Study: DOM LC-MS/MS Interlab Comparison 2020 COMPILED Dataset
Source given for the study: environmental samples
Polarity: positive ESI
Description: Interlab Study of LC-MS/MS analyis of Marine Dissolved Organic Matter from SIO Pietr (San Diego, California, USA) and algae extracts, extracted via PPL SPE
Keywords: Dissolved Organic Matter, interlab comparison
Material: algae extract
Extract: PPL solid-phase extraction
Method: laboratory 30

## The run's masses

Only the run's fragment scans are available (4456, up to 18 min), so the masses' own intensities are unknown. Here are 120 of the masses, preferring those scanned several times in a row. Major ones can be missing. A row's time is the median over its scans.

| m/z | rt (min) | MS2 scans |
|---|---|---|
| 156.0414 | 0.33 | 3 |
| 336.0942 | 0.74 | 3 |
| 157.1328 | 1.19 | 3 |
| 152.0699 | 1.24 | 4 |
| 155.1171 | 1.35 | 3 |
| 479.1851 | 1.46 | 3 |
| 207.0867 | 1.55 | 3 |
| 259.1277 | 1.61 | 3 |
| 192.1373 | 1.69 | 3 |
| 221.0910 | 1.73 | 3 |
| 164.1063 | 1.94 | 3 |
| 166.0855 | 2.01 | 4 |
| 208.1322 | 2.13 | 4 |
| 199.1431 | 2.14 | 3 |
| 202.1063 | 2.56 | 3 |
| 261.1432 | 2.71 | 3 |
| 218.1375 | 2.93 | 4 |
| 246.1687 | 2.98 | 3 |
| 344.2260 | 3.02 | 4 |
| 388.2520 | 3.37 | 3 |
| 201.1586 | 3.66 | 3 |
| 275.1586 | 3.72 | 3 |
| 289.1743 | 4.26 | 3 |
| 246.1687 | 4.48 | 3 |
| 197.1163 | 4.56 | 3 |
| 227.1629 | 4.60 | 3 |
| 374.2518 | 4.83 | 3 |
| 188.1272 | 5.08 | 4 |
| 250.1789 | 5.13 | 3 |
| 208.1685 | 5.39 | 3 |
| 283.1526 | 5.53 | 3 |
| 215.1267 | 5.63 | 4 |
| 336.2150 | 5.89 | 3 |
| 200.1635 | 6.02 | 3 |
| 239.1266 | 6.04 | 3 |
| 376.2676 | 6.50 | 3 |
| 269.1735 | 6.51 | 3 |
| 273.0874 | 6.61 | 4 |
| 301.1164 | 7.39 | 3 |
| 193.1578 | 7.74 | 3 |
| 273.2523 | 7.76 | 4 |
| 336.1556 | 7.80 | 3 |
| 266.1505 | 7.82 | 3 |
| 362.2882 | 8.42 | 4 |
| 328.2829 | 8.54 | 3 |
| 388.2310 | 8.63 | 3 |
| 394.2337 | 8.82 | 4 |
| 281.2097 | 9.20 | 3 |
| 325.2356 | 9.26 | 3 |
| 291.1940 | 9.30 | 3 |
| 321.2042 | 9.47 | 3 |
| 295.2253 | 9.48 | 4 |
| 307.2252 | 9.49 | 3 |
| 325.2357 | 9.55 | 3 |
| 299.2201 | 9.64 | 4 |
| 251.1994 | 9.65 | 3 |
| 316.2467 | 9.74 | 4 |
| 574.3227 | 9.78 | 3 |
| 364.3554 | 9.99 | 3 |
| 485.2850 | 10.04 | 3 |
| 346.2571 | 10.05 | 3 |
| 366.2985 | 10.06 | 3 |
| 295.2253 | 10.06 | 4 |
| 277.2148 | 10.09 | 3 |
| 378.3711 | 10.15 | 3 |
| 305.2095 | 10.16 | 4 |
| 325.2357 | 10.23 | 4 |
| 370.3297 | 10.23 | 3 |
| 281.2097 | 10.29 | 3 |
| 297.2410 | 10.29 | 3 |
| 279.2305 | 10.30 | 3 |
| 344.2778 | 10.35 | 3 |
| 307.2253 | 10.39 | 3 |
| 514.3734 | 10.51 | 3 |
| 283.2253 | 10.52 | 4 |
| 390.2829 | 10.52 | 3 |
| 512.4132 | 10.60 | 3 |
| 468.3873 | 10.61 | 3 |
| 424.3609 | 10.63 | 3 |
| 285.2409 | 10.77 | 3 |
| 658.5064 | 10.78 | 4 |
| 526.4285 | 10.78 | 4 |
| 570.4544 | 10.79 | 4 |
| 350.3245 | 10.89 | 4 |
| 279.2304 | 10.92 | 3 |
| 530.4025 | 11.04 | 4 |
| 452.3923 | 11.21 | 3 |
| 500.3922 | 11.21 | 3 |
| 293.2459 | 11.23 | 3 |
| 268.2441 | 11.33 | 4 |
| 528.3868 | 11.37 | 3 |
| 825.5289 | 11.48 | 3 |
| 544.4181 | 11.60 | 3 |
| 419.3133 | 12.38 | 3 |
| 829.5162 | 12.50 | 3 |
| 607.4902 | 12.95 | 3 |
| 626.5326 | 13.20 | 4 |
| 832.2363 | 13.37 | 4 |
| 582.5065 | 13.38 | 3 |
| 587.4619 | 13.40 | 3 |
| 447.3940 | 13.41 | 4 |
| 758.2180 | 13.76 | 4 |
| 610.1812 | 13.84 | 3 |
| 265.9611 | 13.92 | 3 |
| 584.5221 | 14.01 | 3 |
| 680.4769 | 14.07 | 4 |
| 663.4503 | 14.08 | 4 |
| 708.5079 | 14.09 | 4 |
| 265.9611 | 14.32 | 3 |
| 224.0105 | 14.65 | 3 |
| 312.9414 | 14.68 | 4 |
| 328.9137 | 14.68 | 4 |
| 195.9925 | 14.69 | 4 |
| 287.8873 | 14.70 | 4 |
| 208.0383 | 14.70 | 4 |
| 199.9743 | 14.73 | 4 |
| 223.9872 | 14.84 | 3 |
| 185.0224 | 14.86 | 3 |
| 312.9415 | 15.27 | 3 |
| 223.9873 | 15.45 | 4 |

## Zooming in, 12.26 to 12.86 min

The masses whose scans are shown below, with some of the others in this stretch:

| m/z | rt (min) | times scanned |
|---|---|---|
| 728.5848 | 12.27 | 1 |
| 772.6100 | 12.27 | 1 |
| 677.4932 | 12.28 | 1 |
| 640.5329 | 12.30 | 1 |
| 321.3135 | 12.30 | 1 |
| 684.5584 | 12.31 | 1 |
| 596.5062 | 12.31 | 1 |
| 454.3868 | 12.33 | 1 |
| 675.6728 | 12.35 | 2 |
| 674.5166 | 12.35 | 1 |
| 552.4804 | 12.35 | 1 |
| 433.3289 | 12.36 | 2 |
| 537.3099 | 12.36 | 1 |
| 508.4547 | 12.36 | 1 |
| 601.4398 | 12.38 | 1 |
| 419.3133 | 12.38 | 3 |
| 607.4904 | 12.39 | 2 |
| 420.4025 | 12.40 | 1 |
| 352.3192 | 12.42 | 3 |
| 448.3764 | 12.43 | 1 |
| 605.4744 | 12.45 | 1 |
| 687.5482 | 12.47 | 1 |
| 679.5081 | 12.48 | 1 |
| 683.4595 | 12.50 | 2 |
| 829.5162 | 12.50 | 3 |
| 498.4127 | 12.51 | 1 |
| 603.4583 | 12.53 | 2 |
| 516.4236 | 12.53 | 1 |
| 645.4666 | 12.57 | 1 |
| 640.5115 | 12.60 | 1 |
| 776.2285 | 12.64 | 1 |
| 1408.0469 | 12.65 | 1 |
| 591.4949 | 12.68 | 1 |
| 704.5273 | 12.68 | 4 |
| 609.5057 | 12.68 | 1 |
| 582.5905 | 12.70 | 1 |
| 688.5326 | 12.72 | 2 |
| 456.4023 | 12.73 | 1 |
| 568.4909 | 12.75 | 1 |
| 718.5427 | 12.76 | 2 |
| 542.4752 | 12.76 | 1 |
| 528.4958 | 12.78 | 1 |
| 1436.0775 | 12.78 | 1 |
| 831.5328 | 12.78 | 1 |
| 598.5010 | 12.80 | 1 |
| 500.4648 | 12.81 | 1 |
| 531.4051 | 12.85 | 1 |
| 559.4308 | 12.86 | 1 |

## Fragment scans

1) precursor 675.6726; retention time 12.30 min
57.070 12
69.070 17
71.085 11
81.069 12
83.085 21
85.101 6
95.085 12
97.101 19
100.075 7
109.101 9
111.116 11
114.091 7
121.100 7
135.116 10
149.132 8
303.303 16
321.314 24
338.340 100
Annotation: Fragment formulas: 338.340 C22H44NO+, 321.314 C22H41O+, 97.101 C7H13+, 83.085 C6H11+. The ion is C44H87N2O2+.

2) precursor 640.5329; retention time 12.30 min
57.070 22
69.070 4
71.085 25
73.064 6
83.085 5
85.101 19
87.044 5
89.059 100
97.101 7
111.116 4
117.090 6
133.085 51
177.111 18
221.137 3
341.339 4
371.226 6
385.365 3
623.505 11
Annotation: Precursor loses NH3 to 623.505. Fragments: 623.505 C34H71O9+, 85.101 C6H13+, 71.085 C5H11+, 57.070 C4H9+. Tentatively CCCCCCCCCCCCCCCCCCOCCOCCOCCOCCOCCOCCOCCOCCO or a related isomer (C34H70O9, [M+NH4]+). Likely class: Organooxygen compounds.
Chance of each structure for C34H70O9 [M+NH4]+: 36% CCCCCCCCCCCCCCCCCCOCCOCCOCCOCCOCCOCCOCCOCCO; 64% not listed

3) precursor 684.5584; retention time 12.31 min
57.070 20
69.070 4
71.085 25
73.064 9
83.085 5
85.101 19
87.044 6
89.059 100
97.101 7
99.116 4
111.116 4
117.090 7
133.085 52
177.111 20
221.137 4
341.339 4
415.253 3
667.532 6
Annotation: Fragment formulas: 71.085 C5H11+, 57.070 C4H9+. Tentatively CCCCCCCCCCCCCCCCCCOCCOCCOCCOCCOCCOCCOCCOCCOCCO or a related isomer (C36H74O10, [M+NH4]+). Likely class: Organooxygen compounds.
Chance of each structure for C36H74O10 [M+NH4]+: 47% CCCCCCCCCCCCCCCCCCOCCOCCOCCOCCOCCOCCOCCOCCOCCO; 53% not listed

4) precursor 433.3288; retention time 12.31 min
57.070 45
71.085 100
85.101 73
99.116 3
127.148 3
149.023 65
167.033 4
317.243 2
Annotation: Assigned product ions: 149.023 C8H5O3+, 85.101 C6H13+, 71.085 C5H11+. Likely formula C27H44O4 ([M+H]+, ion C27H45O4+). Likely class: Benzene and substituted derivatives.
Chance of each structure for C27H44O4 [M+H]+: 14% CC(C)CCCCCCCOC(=O)c1ccccc1C(=O)OCCCCCCC(C)C; 9% 2-O-decyl 1-O-nonyl benzene-1,2-dicarboxylate, CCCCCCCCCCOC(=O)c1ccccc1C(=O)OCCCCCCCCC; 77% not listed

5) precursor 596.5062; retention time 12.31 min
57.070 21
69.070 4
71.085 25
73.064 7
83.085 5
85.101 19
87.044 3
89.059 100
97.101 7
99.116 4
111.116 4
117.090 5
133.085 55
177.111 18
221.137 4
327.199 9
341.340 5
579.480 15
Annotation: Fragment formulas: 71.085 C5H11+, 57.070 C4H9+. Likely formula C32H66O8 ([M+NH4]+, ion C32H70NO8+). Likely class: Organooxygen compounds.

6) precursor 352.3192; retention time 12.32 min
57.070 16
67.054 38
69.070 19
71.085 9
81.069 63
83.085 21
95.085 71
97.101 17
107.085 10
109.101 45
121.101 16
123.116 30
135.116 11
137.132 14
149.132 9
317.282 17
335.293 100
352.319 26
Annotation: Precursor loses NH3 to 335.293, H2O + NH3 to 317.282. Fragment formulas: 335.293 C22H39O2+, 95.085 C7H11+. A weak lead: FA 22:3, C22H38O2, [M+NH4]+.

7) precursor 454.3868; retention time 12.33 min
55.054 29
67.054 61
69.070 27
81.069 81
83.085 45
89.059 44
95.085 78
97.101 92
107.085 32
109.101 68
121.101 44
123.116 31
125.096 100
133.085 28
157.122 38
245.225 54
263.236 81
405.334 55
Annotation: Assigned product ions: 125.096 C8H13O+, 97.101 C7H13+. Likely formula C27H48O4 ([M+NH4]+, ion C27H52NO4+). Likely class: Fatty Acyls.

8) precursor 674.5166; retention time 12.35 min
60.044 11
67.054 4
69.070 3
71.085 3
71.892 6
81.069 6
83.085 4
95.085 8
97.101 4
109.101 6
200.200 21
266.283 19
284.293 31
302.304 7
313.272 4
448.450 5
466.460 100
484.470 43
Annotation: Assigned product ions: 484.470 C30H62NO3+, 466.460 C30H60NO2+, 284.293 C18H38NO+, 266.283 C18H36N+, 200.200 C12H26NO+, 60.044 C2H6NO+. Likely formula C37H71NO9 ([M+H]+, ion C37H72NO9+).

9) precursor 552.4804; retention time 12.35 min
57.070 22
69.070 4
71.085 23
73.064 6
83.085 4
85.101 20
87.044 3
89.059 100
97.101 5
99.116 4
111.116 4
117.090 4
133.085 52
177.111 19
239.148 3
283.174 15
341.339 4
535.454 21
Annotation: Fragments: 71.085 C5H11+, 57.070 C4H9+. Likely formula C30H62O7 ([M+NH4]+, ion C30H66NO7+). Likely class: Organooxygen compounds.
Chance of each structure for C30H62O7 [M+NH4]+: 52% CCCCCCCCCCCCCCCCCCOCCOCCOCCOCCOCCOCCO; 48% not listed

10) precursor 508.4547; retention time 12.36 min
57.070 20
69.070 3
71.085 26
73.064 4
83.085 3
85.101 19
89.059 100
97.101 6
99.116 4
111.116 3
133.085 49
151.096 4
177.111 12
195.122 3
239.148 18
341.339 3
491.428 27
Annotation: Assigned ions: 491.428 C28H59O6+, 239.148 C10H23O6+, 97.101 C7H13+, 85.101 C6H13+, 71.085 C5H11+, 57.070 C4H9+. Likely formula C28H58O6 ([M+NH4]+, ion C28H62NO6+).

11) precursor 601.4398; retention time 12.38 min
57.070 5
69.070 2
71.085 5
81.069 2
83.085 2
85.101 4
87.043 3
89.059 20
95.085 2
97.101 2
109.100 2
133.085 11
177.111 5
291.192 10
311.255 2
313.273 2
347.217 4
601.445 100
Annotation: Low-mass fragments fit 133.085 C6H13O3+, 89.059 C4H9O2+, 85.101 C6H13+, 71.085 C5H11+, 57.070 C4H9+. Often a marker: 133.085 (polyethylene glycol unit), 89.059 (polyethylene glycol unit); isomers are possible. No confident formula. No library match.

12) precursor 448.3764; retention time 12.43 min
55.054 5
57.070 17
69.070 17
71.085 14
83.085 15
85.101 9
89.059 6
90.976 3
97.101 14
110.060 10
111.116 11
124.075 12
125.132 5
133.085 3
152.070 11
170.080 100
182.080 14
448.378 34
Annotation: Assigned product ions: 170.080 C8H12NO3+, 83.085 C6H11+, 69.070 C5H9+, 57.070 C4H9+. The ion is C28H50NO3+.

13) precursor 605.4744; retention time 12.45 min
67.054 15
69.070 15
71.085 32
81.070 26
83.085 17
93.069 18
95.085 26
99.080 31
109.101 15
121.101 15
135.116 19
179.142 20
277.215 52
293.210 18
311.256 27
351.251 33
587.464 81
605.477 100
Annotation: Fragment formulas: 587.464 C37H63O5+, 351.251 C21H35O4+, 311.256 C19H35O3+, 277.215 C18H29O2+, 99.080 C6H11O+, 71.085 C5H11+. Likely formula C37H64O6 ([M+H]+, ion C37H65O6+).

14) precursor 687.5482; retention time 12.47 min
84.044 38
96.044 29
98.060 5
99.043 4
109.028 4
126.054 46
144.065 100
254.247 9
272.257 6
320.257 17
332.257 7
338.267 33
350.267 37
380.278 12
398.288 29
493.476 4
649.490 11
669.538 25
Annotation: Assigned product ions: 144.065 C6H10NO3+, 126.054 C6H8NO2+. Likely formula C38H74N2O8 ([M+H]+, ion C38H75N2O8+).
Chance of each structure for C38H74N2O8 [M+H]+: 6% CC(C)CCCCCCCCCCC(O)CC(=O)NC1C(O)OC(CO)C(O)C1NC(=O)CC(O)CCCCCCCCCCC(C)C (in silico); 5% CCCCCCCCCCCCCC(O)CC(=O)NC1C(O)OC(CO)C(O)C1NC(=O)CC(O)CCCCCCCCCCCCC (in silico); 89% not listed

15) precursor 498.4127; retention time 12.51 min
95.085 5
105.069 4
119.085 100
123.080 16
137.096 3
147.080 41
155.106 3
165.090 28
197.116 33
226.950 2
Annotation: The ion is C29H56NO5+. Another ion of the same compound would help confirm this.

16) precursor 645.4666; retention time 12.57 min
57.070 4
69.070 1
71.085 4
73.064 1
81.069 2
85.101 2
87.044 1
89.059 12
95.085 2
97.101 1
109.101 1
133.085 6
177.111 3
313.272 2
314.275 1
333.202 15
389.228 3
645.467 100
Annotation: Fragment formulas: 333.202 C18H30NaO4+, 57.070 C4H9+. Likely formula C37H66O7 ([M+Na]+, ion C37H66NaO7+).

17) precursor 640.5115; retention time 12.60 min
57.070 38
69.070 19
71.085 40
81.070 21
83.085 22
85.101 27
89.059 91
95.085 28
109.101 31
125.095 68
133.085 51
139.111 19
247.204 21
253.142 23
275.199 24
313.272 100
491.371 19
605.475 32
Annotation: Comes out with scan 16, and the two masses fit one molecule, C37H66O7, as [M+Na]+ there and [M+NH4]+ here. The ion is then C37H70NO7+.

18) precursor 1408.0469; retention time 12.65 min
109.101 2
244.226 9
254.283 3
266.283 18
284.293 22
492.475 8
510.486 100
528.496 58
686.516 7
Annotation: Assigned ions: 510.486 C32H64NO3+, 284.293 C18H38NO+. Tentative composition C76H147N2O20+.

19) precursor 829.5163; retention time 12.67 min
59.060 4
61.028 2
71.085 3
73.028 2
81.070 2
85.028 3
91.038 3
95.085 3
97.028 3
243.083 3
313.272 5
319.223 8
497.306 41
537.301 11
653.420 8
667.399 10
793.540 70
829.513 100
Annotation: Precursor loses HCl to 793.540. Low-mass fragments fit 59.060 C2H7N2+. No confident formula. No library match.

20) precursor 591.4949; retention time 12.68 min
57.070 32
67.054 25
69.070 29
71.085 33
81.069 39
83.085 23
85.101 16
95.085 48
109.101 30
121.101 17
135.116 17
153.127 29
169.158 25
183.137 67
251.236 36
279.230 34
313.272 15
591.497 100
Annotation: Fragment formulas: 183.137 C11H19O2+, 95.085 C7H11+. Tentative composition C37H67O5+.

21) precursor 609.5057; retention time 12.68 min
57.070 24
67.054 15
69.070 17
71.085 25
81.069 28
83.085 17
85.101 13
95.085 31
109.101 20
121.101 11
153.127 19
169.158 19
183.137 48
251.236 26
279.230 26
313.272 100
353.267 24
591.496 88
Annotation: Fragment formulas: 591.496 C37H67O5+, 313.272 C19H37O3+, 183.137 C11H19O2+. Likely formula C37H68O6 ([M+H]+, ion C37H69O6+).

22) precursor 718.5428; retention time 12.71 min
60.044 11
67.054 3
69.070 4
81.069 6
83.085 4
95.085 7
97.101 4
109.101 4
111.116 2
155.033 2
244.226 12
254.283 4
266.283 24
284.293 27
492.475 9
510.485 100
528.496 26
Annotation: Assigned product ions: 528.496 C32H66NO4+, 510.485 C32H64NO3+, 284.293 C18H38NO+. Likely formula C39H75NO10 ([M+H]+, ion C39H76NO10+).
Chance of each structure for C39H75NO10 [M+H]+: 16% CCCCCCCCCCCCCCCC(O)C(COC1OC(C(=O)OC)C(O)C(O)C1O)NC(=O)C(O)CCCCCCCCCCCC; 84% not listed

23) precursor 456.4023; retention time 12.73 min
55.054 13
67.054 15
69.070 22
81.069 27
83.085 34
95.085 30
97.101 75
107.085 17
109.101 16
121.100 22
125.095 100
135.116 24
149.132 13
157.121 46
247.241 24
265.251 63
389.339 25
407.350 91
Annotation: The ion is C27H54NO4+.

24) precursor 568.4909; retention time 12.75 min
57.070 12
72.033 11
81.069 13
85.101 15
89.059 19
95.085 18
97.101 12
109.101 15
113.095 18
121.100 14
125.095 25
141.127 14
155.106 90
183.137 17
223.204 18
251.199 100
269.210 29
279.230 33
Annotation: Fragment formulas: 279.230 C18H31O2+, 269.210 C16H29O3+, 251.199 C16H27O2+, 155.106 C9H15O2+, 125.095 C8H13O+, 113.095 C7H13O+. Tentative composition C34H66NO5+.

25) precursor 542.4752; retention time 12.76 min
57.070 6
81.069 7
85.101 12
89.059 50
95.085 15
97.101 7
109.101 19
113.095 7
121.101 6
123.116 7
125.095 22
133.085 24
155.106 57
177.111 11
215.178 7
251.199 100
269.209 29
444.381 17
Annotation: Fragments: 444.381 C29H50NO2+, 269.209 C16H29O3+, 251.199 C16H27O2+, 155.106 C9H15O2+, 125.095 C8H13O+, 109.101 C8H13+. Likely formula C32H60O5 ([M+NH4]+, ion C32H64NO5+).

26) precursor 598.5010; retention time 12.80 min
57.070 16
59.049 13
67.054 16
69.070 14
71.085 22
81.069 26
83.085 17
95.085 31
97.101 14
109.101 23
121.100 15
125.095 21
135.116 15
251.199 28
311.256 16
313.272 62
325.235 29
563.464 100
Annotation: Precursor loses H2O + NH3 to 563.464. Assigned ions: 563.464 C35H63O5+, 313.272 C19H37O3+. Tentative composition C35H68NO6+.

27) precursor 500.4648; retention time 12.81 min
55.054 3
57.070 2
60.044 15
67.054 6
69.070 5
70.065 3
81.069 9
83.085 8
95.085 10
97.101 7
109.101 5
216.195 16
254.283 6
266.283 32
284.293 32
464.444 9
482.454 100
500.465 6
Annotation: Precursor loses H2O to 482.454. Assigned ions: 482.454 C30H60NO3+, 284.293 C18H38NO+, 266.283 C18H36N+. A weak lead: Cer 30:0;O3, C30H61NO4, [M+H]+.

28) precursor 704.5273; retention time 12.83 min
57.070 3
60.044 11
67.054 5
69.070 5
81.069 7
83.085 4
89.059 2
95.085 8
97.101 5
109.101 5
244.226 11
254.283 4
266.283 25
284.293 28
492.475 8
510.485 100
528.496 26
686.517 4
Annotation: Precursor loses C6H8O6 to 528.496. Fragment formulas: 510.485 C32H64NO3+, 284.293 C18H38NO+. Tentatively Alpha-Galactouronosylceramide II, CCCCCCCCCCCCCCCC(O)C(COC1OC(C(=O)O)C(O)C(O)C1O)NC(=O)C(O)CCCCCCCCCCCC or a related isomer (C38H73NO10, [M+H]+).

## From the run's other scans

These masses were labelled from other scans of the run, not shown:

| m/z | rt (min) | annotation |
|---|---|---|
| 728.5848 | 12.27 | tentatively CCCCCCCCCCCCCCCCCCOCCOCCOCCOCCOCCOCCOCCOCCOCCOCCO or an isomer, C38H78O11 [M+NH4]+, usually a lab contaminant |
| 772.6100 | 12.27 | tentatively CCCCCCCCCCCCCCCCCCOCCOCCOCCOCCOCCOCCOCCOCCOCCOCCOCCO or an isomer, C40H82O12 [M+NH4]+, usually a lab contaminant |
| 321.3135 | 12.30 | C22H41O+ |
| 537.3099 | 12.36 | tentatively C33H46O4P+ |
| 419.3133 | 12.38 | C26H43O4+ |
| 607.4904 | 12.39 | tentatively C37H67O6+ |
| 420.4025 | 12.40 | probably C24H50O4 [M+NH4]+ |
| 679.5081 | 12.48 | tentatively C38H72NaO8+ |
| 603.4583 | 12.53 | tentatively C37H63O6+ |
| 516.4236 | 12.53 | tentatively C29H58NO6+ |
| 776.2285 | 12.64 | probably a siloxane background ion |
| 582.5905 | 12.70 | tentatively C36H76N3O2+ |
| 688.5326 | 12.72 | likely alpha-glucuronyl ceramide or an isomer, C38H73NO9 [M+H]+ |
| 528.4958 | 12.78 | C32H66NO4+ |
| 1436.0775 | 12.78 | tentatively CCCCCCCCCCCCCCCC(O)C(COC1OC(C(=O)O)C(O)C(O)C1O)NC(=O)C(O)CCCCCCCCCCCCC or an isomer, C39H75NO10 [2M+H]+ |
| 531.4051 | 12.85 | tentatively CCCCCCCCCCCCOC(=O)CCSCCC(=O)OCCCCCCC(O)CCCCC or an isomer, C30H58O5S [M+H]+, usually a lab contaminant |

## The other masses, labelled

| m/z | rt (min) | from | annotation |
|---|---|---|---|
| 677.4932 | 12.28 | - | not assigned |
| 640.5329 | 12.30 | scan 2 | tentatively CCCCCCCCCCCCCCCCCCOCCOCCOCCOCCOCCOCCOCCOCCO or an isomer, C34H70O9 [M+NH4]+, usually a lab contaminant |
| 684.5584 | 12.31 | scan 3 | tentatively CCCCCCCCCCCCCCCCCCOCCOCCOCCOCCOCCOCCOCCOCCOCCO or an isomer, C36H74O10 [M+NH4]+, usually a lab contaminant |
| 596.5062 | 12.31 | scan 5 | probably C32H66O8 [M+NH4]+ |
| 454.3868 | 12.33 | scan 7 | probably C27H48O4 [M+NH4]+ |
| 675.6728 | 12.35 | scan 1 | C44H87N2O2+ |
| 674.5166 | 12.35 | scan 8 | probably C37H71NO9 [M+H]+ |
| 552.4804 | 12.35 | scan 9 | probably C30H62O7 [M+NH4]+ |
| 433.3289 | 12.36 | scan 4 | probably C27H44O4 [M+H]+ |
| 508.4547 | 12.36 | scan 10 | probably C28H58O6 [M+NH4]+ |
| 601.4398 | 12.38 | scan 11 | not assigned |
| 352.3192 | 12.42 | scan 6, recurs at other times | tentatively FA 22:3, C22H38O2 [M+NH4]+ (perhaps background, or a peak's tail) |
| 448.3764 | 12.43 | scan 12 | C28H50NO3+ |
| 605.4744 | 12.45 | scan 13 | probably C37H64O6 [M+H]+ |
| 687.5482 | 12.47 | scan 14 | probably C38H74N2O8 [M+H]+ |
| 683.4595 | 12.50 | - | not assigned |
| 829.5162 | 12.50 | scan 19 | not assigned |
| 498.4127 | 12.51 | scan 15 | probably C29H56NO5+ |
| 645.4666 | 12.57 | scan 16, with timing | probably [M+Na]+ of the molecule that gives 640.5115 (C37H66O7) |
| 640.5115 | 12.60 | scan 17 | probably C37H66O7 [M+NH4]+ |
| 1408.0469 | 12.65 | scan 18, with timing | probably [2M+H]+ of the molecule that gives 704.5273 (tentatively Alpha-Galactouronosylceramide II or an isomer) |
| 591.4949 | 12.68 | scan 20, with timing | probably [M+H-H2O]+ of the molecule that gives 609.5057 (C37H68O6) |
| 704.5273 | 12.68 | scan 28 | tentatively Alpha-Galactouronosylceramide II or an isomer, C38H73NO10 [M+H]+ |
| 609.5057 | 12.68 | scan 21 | probably C37H68O6 [M+H]+ |
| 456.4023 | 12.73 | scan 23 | C27H54NO4+ |
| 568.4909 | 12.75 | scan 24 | tentatively C34H66NO5+ |
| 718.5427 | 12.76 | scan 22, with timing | probably [M+H]+ of the molecule that gives 1436.0775 (C39H75NO10) |
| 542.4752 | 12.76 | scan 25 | probably C32H60O5 [M+NH4]+ |
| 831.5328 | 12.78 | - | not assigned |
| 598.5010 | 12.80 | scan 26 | tentatively C35H68NO6+ |
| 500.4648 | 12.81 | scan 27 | tentatively Cer 30:0;O3, C30H61NO4 [M+H]+ |
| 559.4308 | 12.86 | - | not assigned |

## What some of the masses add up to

- At 12.60 min, 2 masses probably come from one molecule, C37H66O7: 640.5115 [M+NH4]+ and 645.4666 [M+Na]+.
- At 12.68 min, 2 masses probably come from one molecule, tentatively Alpha-Galactouronosylceramide II or an isomer (C38H73NO10): 704.5273 [M+H]+ and 1408.0469 [2M+H]+.
- At 12.68 min, 2 masses probably come from one molecule, C37H68O6: 609.5057 [M+H]+ and 591.4949 [M+H-H2O]+.
- At 12.78 min, 2 masses probably come from one molecule, tentatively CCCCCCCCCCCCCCCC(O)C(COC1OC(C(=O)O)C(O)C(O)C1O)NC(=O)C(O)CCCCCCCCCCCCC or an isomer (C39H75NO10): 1436.0775 [2M+H]+ and 718.5427 [M+H]+.